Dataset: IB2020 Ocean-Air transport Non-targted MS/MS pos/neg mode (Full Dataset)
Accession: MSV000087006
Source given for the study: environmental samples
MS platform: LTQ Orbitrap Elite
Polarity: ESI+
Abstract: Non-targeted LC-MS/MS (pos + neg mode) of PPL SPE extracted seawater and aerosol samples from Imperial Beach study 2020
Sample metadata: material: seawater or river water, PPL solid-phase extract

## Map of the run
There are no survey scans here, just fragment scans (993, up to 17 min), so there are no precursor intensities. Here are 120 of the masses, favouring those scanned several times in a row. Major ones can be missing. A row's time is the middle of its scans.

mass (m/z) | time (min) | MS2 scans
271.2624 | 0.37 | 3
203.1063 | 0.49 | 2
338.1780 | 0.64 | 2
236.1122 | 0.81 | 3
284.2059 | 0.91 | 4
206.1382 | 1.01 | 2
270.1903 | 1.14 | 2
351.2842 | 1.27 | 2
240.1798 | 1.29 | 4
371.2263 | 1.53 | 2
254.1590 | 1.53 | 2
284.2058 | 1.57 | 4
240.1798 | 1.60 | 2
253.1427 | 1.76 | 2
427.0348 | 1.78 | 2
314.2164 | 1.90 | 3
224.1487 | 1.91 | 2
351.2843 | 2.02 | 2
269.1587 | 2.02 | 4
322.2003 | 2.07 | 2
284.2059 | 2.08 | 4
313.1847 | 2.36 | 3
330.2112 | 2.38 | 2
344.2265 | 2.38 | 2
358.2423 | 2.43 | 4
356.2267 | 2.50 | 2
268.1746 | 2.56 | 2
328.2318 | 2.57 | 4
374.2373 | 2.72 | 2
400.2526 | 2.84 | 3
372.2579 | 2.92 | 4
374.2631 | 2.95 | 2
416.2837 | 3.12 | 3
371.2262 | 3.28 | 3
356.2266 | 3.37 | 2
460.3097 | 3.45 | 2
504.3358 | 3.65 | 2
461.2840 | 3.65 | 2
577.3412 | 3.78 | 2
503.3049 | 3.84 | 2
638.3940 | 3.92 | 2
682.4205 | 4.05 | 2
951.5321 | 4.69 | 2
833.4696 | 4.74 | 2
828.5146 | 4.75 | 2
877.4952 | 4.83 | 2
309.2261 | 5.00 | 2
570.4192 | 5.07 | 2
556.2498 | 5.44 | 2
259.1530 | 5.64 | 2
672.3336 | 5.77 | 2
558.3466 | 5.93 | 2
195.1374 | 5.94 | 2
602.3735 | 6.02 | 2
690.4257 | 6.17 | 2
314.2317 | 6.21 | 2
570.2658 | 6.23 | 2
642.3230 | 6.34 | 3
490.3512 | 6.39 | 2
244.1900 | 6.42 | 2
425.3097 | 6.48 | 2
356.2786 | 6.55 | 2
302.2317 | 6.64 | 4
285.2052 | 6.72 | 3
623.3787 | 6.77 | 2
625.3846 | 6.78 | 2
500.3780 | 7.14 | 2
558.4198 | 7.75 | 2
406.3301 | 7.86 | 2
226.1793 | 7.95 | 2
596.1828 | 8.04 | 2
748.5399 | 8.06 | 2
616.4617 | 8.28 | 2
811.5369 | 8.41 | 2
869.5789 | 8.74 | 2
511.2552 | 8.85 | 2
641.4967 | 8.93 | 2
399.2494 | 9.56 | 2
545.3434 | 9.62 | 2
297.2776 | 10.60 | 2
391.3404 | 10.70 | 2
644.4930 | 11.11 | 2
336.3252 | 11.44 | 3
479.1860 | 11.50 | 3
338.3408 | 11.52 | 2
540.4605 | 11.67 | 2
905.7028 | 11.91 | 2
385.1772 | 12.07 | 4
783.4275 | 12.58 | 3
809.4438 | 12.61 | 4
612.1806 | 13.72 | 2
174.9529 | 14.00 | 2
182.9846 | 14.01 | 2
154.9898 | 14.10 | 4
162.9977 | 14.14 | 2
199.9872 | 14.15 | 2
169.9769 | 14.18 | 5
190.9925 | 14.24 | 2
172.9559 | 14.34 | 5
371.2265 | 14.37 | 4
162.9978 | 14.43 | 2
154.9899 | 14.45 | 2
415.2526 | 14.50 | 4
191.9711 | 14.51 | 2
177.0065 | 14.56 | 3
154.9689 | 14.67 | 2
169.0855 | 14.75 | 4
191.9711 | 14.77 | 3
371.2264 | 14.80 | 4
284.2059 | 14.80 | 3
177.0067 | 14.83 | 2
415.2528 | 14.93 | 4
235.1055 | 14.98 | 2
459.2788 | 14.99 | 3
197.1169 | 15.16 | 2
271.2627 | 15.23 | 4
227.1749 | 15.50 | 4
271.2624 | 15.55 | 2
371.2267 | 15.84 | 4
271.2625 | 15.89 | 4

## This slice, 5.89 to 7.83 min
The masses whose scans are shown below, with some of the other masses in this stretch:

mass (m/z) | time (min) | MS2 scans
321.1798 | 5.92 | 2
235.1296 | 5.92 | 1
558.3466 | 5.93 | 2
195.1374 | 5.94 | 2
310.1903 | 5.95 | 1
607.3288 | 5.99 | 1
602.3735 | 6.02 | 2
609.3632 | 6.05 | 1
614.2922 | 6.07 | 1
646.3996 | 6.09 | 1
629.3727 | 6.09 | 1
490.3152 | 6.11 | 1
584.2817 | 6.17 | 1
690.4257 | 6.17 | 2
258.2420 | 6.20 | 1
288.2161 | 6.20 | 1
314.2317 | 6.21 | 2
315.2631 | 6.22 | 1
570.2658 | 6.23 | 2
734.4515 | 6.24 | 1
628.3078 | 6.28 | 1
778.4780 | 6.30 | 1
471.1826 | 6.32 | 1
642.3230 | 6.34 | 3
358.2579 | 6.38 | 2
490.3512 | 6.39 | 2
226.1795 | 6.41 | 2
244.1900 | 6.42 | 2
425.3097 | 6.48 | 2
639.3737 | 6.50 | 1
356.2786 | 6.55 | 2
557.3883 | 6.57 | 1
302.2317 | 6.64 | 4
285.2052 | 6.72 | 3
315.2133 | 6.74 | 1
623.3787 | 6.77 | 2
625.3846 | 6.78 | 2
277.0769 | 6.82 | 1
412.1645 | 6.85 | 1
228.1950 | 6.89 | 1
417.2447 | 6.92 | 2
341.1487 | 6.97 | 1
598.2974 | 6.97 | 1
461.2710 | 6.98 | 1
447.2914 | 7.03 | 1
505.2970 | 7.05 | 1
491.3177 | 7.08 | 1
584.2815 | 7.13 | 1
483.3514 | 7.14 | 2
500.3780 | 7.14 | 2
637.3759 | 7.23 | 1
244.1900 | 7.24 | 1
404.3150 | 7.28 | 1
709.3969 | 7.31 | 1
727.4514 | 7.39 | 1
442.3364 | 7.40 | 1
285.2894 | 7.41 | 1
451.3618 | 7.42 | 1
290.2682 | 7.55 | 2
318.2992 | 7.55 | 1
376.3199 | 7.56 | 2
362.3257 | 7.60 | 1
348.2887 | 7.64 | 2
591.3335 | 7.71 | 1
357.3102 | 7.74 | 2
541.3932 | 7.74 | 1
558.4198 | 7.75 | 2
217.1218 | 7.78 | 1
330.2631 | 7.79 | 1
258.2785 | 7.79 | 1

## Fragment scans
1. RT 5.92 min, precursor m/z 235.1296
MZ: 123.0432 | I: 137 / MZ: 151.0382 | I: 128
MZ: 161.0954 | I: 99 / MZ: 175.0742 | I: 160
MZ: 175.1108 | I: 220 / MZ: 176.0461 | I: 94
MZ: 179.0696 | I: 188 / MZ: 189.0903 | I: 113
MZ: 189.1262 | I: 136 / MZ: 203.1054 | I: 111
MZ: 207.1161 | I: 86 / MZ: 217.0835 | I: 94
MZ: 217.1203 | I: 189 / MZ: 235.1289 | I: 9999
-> Best ion formula, uncertain: C12H20NaO3+. This scan alone may not settle the call.

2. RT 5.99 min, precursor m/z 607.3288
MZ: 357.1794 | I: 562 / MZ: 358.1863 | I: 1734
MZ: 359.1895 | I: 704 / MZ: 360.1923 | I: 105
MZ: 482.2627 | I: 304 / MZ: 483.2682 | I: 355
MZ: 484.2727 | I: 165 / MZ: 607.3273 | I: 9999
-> Composition C27H52NaO13+; not identified further. Another ion of the same compound would help confirm this.

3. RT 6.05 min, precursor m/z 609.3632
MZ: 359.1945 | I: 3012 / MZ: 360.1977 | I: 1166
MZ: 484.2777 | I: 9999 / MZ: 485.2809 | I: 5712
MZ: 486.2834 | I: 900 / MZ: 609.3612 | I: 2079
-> Best ion formula, uncertain: C34H49N4O6+. Likely class: Tetrapyrroles and derivatives.
Peak assignments: 609.3612: C34H49N4O6+ (precursor) | 484.2777: C27H38N3O5+ | 359.1945: C20H27N2O4+

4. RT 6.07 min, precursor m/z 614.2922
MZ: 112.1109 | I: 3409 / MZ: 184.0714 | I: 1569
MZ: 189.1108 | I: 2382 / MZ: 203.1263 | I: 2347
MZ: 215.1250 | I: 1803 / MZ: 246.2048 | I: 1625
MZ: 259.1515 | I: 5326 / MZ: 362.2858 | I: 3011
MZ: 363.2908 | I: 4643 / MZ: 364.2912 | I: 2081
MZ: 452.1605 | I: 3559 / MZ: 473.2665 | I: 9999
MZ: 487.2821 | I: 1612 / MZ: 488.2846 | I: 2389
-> Fragments with one fitting formula: 112.1109 C7H14N+. No confident formula. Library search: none.

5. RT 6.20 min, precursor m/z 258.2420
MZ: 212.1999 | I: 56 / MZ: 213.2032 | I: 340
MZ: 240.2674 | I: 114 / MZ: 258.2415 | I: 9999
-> Best ion formula, uncertain: C15H32NO2+. This scan alone may not settle the call.

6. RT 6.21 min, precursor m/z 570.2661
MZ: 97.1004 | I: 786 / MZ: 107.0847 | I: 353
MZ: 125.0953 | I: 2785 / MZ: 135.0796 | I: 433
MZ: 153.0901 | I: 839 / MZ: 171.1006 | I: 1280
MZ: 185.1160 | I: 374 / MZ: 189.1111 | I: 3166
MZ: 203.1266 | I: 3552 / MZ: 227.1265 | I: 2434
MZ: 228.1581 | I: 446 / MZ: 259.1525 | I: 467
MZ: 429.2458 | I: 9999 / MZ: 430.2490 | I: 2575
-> Neutral losses: C2H8NO4P to 429.2458. Fragments with one fitting formula: 171.1006 C9H15O3+, 153.0901 C9H13O2+, 125.0953 C8H13O+, 97.1004 C7H13+. No confident formula. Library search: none.

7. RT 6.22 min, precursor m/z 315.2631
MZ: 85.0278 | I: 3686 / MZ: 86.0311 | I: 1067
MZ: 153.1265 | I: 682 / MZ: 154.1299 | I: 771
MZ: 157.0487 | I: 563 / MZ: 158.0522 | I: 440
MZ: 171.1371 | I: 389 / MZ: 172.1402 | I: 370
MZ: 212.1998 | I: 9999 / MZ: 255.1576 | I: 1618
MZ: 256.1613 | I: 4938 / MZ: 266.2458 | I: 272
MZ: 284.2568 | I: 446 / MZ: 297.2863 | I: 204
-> Best ion formula, uncertain: C17H35N2O3+.
Peak assignments: 212.1998: C13H26NO+ | 153.1265: C10H17O+ | 85.0278: C4H5O2+

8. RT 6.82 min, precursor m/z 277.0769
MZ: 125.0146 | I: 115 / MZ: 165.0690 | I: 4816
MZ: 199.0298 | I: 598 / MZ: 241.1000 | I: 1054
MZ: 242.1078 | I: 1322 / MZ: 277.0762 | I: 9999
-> Composition C19H14Cl+; not identified further. Likely class: Triphenyl compounds.
Peak assignments: 277.0762: C19H14Cl+ (precursor) | 242.1078: C19H14+• | 241.1000: C19H13+ (loss of HCl) | 199.0298: C13H8Cl+ (loss of C6H6) | 165.0690: C13H9+

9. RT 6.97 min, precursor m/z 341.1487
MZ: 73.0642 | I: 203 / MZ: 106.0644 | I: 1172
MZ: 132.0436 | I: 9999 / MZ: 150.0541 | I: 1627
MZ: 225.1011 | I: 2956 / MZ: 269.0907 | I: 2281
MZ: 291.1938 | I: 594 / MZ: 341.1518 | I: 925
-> Composition C19H21N2O4+; not identified further.
Peak assignments: 269.0907: C15H13N2O3+ (loss of C4H8O) | 225.1011: C14H13N2O+ | 150.0541: C8H8NO2+ | 132.0436: C8H6NO+ | 106.0644: C7H8N+

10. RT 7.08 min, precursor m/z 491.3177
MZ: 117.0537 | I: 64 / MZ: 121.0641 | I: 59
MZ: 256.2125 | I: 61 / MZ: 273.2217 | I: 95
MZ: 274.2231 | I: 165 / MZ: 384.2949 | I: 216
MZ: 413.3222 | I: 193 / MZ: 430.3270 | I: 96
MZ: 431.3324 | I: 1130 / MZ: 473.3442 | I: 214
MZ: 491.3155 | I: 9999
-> Fragments with one fitting formula: 121.0641 C8H9O+, 117.0537 C5H9O3+. Tentative formulas, best first: C29H47O4S+ 0.10. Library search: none.

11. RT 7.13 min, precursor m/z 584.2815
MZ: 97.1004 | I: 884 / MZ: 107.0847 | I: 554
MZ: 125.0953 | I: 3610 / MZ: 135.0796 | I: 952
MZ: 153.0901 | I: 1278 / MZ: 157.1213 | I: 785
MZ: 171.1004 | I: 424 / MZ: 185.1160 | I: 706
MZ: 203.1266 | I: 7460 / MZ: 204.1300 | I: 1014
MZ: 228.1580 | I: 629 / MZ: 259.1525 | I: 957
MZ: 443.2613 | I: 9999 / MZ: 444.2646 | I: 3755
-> Neutral losses: C2H8NO4P to 443.2613. Fragments with one fitting formula: 157.1213 C9H17O2+, 153.0901 C9H13O2+, 135.0796 C9H11O+, 125.0953 C8H13O+, 107.0847 C8H11+, 97.1004 C7H13+. No confident formula. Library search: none.

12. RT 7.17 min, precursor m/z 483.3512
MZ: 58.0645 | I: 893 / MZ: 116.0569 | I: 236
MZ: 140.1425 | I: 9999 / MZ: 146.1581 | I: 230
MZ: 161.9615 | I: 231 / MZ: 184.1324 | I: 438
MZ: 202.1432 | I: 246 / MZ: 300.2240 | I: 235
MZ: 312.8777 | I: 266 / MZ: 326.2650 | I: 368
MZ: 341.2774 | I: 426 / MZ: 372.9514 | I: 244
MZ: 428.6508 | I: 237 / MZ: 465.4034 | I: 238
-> Composition C24H51O9+; not identified further. This scan alone may not settle the call.

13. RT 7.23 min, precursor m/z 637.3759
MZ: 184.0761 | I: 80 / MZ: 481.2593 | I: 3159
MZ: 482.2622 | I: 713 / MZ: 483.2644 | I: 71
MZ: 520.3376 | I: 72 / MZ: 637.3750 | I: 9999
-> Best ion formula, uncertain: C29H58NaO13+. Another ion of the same compound would help confirm this.
Peak assignments: 637.3750: C29H58NaO13+ (precursor) | 481.2593: C20H42NaO11+

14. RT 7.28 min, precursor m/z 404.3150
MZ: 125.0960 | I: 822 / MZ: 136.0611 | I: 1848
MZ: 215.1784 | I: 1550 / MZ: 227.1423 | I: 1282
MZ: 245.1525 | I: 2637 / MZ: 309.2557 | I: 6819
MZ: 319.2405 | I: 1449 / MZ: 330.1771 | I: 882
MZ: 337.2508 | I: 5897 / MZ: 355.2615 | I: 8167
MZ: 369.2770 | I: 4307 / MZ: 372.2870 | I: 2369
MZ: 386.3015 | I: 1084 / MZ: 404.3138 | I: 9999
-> [M+H]+ of C25H41NO3; a weak lead is COC(=O)CCC(C)C1CCC2C3CCC4CC(N)CCC4(C)C3CC(=O)C12C or something close to it. Likely class: Steroids and steroid derivatives.
Peak assignments: 404.3138: C25H42NO3+ (precursor) | 386.3015: C25H40NO2+ (loss of H2O) | 372.2870: C24H38NO2+ (loss of CH4O) | 369.2770: C25H37O2+ (loss of H2O + NH3) | 355.2615: C24H35O2+ | 337.2508: C24H33O+ | 319.2405: C24H31+ | 309.2557: C23H33+ | 245.1525: C16H21O2+ | 215.1784: C16H23+ | 125.0960: C8H13O+
Candidates, with the chance of each: 0.32 COC(=O)CCC(C)C1CCC2C3CCC4CC(N)CCC4(C)C3CC(=O)C12C as [M+H]+ | 0.09 COC(=O)CCC(C)C1CCC2C3CCC4CCCCC4(C)C3=CC(=O)C12C as [M+NH4]+ | 0.59 none of these

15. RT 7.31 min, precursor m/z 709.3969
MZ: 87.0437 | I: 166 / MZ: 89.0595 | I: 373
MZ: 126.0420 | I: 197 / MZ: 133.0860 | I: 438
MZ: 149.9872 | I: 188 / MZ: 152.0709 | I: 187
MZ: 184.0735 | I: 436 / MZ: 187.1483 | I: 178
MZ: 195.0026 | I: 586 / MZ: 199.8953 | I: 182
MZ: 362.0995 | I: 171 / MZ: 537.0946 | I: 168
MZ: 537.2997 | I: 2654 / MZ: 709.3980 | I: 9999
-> Fragments with one fitting formula: 89.0595 C4H9O2+, 87.0437 C4H7O2+. No confident formula. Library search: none.

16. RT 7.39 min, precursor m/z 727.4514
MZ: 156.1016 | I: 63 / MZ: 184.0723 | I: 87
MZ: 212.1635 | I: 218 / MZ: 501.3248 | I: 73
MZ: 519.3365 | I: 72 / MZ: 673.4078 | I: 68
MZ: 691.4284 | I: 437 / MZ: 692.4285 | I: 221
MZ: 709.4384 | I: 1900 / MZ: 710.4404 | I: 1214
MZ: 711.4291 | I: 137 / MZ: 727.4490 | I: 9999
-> Likely formula C41H62N2O9 ([M+H]+, ion C41H63N2O9+).
Peak assignments: 727.4490: C41H63N2O9+ (precursor) | 709.4384: C41H61N2O8+ (loss of H2O) | 691.4284: C41H59N2O7+ (loss of 2 H2O) | 212.1635: C12H22NO2+

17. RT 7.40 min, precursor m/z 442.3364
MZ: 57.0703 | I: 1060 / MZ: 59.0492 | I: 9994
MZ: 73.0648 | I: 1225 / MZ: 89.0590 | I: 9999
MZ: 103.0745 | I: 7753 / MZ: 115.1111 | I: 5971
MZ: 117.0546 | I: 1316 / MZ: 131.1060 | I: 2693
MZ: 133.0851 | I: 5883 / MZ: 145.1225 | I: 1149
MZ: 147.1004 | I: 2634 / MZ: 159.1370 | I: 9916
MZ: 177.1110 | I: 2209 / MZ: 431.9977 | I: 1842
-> Likely formula C21H44O8 ([M+NH4]+, ion C21H48NO8+). Likely class: Organooxygen compounds.
Peak assignments: 177.1110: C8H17O4+ | 159.1370: C9H19O2+ | 147.1004: C7H15O3+ | 133.0851: C6H13O3+ | 131.1060: C7H15O2+ | 117.0546: C5H9O3+ | 115.1111: C7H15O+ | 103.0745: C5H11O2+ | 89.0590: C4H9O2+ | 73.0648: C4H9O+ | 59.0492: C3H7O+ | 57.0703: C4H9+

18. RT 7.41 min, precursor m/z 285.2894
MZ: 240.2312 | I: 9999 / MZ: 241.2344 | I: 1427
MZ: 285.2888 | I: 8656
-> Likely formula C17H36N2O ([M+H]+, ion C17H37N2O+).
Peak assignments: 285.2888: C17H37N2O+ (precursor) | 240.2312: C15H30NO+ (loss of C2H7N)
Candidates for C17H36N2O [M+H]+, with the chance of each: 0.40 N-[3-(Dimethylamino)propyl]dodecanamide, CCCCCCCCCCCC(=O)NCCCN(C)C | 0.07 N-[2-(dimethylamino)ethyl]tridecanamide, CCCCCCCCCCCCC(=O)NCCN(C)C | 0.06 N-[3-(ethylamino)propyl]dodecanamide, CCCCCCCCCCCC(=O)NCCCNCC | 0.47 none of these

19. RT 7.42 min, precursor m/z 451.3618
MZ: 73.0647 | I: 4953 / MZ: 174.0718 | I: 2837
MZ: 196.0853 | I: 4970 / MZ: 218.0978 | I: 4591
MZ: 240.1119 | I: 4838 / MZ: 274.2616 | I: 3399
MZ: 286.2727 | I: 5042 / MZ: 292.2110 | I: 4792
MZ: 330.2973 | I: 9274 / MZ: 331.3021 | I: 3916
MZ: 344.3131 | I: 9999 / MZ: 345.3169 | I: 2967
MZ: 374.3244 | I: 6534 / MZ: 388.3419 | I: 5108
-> Composition C24H51O7+; not identified further. This scan alone may not settle the call.

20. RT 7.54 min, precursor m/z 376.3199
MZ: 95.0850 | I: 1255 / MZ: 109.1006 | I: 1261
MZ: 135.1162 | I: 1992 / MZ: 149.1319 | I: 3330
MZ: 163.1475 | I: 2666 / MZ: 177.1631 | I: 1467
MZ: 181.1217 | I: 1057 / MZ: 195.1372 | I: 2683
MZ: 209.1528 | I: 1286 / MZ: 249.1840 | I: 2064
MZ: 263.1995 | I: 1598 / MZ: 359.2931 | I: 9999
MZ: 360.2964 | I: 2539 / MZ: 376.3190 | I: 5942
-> Composition C24H42NO2+; not identified further. Likely class: Steroids and steroid derivatives.
Peak assignments: 376.3190: C24H42NO2+ (precursor) | 359.2931: C24H39O2+ (loss of NH3) | 263.1995: C17H27O2+ | 249.1840: C16H25O2+ | 209.1528: C13H21O2+ | 195.1372: C12H19O2+ | 181.1217: C11H17O2+ | 177.1631: C13H21+ | 163.1475: C12H19+ | 149.1319: C11H17+ | 135.1162: C10H15+ | 109.1006: C8H13+ | 95.0850: C7H11+

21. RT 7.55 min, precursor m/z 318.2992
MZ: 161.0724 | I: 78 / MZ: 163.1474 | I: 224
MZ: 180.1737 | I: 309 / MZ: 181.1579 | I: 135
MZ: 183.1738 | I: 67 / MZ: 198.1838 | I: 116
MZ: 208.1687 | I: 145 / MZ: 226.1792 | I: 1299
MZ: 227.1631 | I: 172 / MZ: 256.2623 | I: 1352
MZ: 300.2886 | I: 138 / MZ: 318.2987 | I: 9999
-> Likely formula C18H39NO3 ([M+H]+, ion C18H40NO3+).

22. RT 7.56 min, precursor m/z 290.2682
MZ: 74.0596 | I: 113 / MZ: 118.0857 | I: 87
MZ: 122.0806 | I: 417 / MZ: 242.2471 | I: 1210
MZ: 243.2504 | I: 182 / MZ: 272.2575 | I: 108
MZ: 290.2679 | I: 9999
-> Likely formula C16H35NO3 ([M+H]+, ion C16H36NO3+).
Peak assignments: 290.2679: C16H36NO3+ (precursor) | 272.2575: C16H34NO2+ (loss of H2O) | 242.2471: C15H32NO+ (loss of CH4O2) | 122.0806: C4H12NO3+ | 118.0857: C5H12NO2+ | 74.0596: C3H8NO+
Candidates for C16H35NO3 [M+H]+, with the chance of each: 0.46 N,N-bis(2-hydroxyethyl)dodecan-1-amine oxide, CCCCCCCCCCCC[N+]([O-])(CCO)CCO | 0.54 none of these

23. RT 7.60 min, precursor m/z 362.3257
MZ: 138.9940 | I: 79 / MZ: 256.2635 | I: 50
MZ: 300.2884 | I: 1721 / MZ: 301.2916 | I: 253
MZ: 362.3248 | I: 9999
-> Composition C20H44NO4+; not identified further.
Peak assignments: 362.3248: C20H44NO4+ (precursor) | 300.2884: C18H38NO2+ (loss of C2H6O2)
Candidates for C20H43NO4 [M+H]+, with the chance of each: 0.46 CCCCCCCCCCCCN(CCOCCO)CCOCCO | 0.54 none of these

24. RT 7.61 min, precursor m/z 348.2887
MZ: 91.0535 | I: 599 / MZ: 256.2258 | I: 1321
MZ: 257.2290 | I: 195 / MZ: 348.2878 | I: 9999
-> Likely formula C22H38NO2 ([M]+, ion C22H38NO2+). Likely class: Benzene and substituted derivatives.
Peak assignments: 348.2878: C22H38NO2+ (precursor) | 256.2258: C15H30NO2+ (loss of C7H8) | 91.0535: C7H7+
Candidates for C22H38NO2 [M]+, with the chance of each: 0.16 C[N+](C)(CCCCCCCCCCCCC(=O)O)Cc1ccccc1 (in silico) | 0.07 Benzyl-(1-methoxycarbonyl-undecyl)-dimethyl-ammonium, CCCCCCCCCCC(C(=O)OC)[N+](C)(C)Cc1ccccc1 | 0.77 none of these

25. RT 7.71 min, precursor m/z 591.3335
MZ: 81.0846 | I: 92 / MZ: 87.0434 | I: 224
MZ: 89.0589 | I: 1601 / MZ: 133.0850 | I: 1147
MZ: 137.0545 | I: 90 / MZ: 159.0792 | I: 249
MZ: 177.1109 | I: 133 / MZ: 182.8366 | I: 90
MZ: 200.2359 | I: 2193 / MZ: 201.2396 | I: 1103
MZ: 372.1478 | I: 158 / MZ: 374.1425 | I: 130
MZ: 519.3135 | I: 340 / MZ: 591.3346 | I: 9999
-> Likely formula C27H52O12 ([M+Na]+, ion C27H52NaO12+). Another ion of the same compound would help confirm this.
Peak assignments: 591.3346: C27H52NaO12+ (precursor) | 519.3135: C26H47O10+ | 177.1109: C8H17O4+ | 159.0792: C11H11O+ | 133.0850: C6H13O3+ | 89.0589: C4H9O2+ | 87.0434: C4H7O2+

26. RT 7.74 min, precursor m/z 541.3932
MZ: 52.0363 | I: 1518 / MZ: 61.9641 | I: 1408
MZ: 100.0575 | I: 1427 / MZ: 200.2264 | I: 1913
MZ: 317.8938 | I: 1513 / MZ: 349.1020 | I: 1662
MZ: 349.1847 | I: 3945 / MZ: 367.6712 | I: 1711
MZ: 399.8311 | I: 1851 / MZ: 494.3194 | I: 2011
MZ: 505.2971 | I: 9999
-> Best ion formula, uncertain: C27H57O10+. This scan alone may not settle the call.

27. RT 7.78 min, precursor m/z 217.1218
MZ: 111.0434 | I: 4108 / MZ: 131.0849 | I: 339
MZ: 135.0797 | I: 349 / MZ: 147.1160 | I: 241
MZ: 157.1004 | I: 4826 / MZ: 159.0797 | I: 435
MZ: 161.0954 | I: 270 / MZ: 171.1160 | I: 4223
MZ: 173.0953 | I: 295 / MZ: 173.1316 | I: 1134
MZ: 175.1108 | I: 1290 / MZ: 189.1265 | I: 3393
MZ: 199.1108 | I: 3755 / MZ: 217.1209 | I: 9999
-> Composition C14H17O2+; not identified further.
Peak assignments: 217.1209: C14H17O2+ (precursor) | 199.1108: C14H15O+ (loss of H2O) | 189.1265: C13H17O+ (loss of CO) | 175.1108: C12H15O+ (loss of C2H2O) | 173.1316: C13H17+ (loss of CO2) | 173.0953: C12H13O+ (loss of C2H4O) | 171.1160: C13H15+ (loss of CH2O2) | 161.0954: C11H13O+ (loss of C3H4O) | 159.0797: C11H11O+ (loss of C3H6O) | 157.1004: C12H13+ (loss of C2H4O2) | 147.1160: C11H15+ (loss of C3H2O2) | 135.0797: C9H11O+ (loss of C5H6O) | 131.0849: C10H11+ (loss of C4H6O2) | 111.0434: C6H7O2+

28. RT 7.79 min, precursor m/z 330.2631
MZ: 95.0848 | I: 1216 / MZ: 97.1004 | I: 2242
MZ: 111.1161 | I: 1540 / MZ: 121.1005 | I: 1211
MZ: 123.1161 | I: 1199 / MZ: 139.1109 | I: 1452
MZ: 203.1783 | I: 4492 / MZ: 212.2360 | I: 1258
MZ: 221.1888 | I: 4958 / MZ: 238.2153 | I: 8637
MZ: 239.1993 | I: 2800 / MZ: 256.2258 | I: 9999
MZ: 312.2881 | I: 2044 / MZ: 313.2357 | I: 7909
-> Composition C18H36NO4+; not identified further.
Peak assignments: 313.2357: C18H33O4+ (loss of NH3) | 256.2258: C15H30NO2+ (loss of C3H6O2) | 239.1993: C15H27O2+ (loss of C3H9NO2) | 238.2153: C15H28NO+ (loss of C3H8O3) | 221.1888: C15H25O+ | 212.2360: C14H30N+ | 203.1783: C15H23+ | 139.1109: C9H15O+ | 123.1161: C9H15+ | 121.1005: C9H13+ | 111.1161: C8H15+ | 97.1004: C7H13+ | 95.0848: C7H11+

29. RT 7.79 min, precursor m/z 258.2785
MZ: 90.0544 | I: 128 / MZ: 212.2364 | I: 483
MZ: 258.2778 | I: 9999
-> Composition C16H36NO+; not identified further.
Peak assignments: 258.2778: C16H36NO+ (precursor) | 212.2364: C14H30N+ (loss of C2H6O)

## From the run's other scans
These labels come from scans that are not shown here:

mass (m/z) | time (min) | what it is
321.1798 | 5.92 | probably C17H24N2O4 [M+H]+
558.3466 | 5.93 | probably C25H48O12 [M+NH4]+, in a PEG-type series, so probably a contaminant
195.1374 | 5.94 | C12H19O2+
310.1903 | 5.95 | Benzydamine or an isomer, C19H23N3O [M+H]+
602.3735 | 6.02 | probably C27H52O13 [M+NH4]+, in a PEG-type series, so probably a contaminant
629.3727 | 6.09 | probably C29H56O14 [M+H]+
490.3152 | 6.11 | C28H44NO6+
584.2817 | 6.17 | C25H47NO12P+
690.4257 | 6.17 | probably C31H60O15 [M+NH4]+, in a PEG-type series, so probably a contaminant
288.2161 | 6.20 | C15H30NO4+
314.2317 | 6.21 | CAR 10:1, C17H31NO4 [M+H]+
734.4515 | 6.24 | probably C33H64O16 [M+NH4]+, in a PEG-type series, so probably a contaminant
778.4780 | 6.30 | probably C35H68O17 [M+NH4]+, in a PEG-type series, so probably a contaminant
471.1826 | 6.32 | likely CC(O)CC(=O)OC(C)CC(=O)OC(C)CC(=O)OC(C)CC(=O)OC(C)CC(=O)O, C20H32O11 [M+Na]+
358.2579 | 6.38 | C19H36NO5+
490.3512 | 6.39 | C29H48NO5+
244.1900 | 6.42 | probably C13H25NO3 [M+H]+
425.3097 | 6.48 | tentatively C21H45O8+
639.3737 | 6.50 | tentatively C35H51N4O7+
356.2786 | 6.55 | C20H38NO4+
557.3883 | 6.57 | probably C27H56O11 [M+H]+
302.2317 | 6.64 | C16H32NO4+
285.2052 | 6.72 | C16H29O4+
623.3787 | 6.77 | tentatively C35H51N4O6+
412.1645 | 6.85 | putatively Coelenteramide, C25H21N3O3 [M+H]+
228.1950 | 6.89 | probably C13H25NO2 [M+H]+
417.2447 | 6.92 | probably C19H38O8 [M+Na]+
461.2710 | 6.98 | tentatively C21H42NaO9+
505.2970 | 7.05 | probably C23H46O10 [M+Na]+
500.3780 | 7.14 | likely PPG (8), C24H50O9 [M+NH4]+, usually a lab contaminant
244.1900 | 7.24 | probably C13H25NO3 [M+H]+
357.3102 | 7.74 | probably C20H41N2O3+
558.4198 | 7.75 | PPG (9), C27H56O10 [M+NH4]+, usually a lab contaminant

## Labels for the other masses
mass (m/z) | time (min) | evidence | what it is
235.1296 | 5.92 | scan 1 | tentatively C12H20NaO3+
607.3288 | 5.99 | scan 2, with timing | probably [M+Na]+ of the molecule that gives 602.3735 (C27H52O13), in a PEG-type series, so probably a contaminant
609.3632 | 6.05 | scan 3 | tentatively C34H49N4O6+
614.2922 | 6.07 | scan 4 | unlabelled
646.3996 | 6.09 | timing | probably [M+NH4]+ of the molecule that gives 629.3727 (C29H56O14)
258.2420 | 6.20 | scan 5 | tentatively C15H32NO2+
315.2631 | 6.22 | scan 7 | tentatively C17H35N2O3+
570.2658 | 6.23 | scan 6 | unlabelled
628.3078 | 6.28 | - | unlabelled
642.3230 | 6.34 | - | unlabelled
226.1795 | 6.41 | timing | probably [M+H-H2O]+ of the molecule that gives 244.1900 (C13H25NO3)
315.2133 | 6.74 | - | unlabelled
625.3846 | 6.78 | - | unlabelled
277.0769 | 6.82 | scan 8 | C19H14Cl+
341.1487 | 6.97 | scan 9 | C19H21N2O4+
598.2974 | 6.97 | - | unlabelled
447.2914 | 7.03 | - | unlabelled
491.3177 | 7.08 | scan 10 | unlabelled
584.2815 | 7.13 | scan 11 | unlabelled
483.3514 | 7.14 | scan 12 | probably C24H51O9+
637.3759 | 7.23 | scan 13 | tentatively C29H58NaO13+
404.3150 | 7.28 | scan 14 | tentatively COC(=O)CCC(C)C1CCC2C3CCC4CC(N)CCC4(C)C3CC(=O)C12C or an isomer, C25H41NO3 [M+H]+
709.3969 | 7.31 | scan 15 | unlabelled
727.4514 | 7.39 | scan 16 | probably C41H62N2O9 [M+H]+
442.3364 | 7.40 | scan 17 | probably C21H44O8 [M+NH4]+
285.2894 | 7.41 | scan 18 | probably C17H36N2O [M+H]+
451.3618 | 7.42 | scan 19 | probably C24H51O7+
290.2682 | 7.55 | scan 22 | probably C16H35NO3 [M+H]+
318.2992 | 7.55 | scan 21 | probably C18H39NO3 [M+H]+
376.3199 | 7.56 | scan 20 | C24H42NO2+
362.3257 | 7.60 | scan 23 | C20H44NO4+
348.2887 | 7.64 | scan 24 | probably C22H38NO2 [M]+
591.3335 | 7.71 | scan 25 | probably C27H52O12 [M+Na]+
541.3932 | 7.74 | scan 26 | tentatively C27H57O10+
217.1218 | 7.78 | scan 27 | C14H17O2+
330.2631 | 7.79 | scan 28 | C18H36NO4+
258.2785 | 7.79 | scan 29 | C16H36NO+

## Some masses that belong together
- At 6.02 min, 2 masses probably come from one molecule, C27H52O13, in a PEG-type series, so probably a contaminant: 602.3735 [M+NH4]+ and 607.3288 [M+Na]+.
- At 6.09 min, 2 masses probably come from one molecule, C29H56O14: 629.3727 [M+H]+ and 646.3996 [M+NH4]+.
- At 6.42 min, 2 masses probably come from one molecule, C13H25NO3: 244.1900 [M+H]+ and 226.1795 [M+H-H2O]+.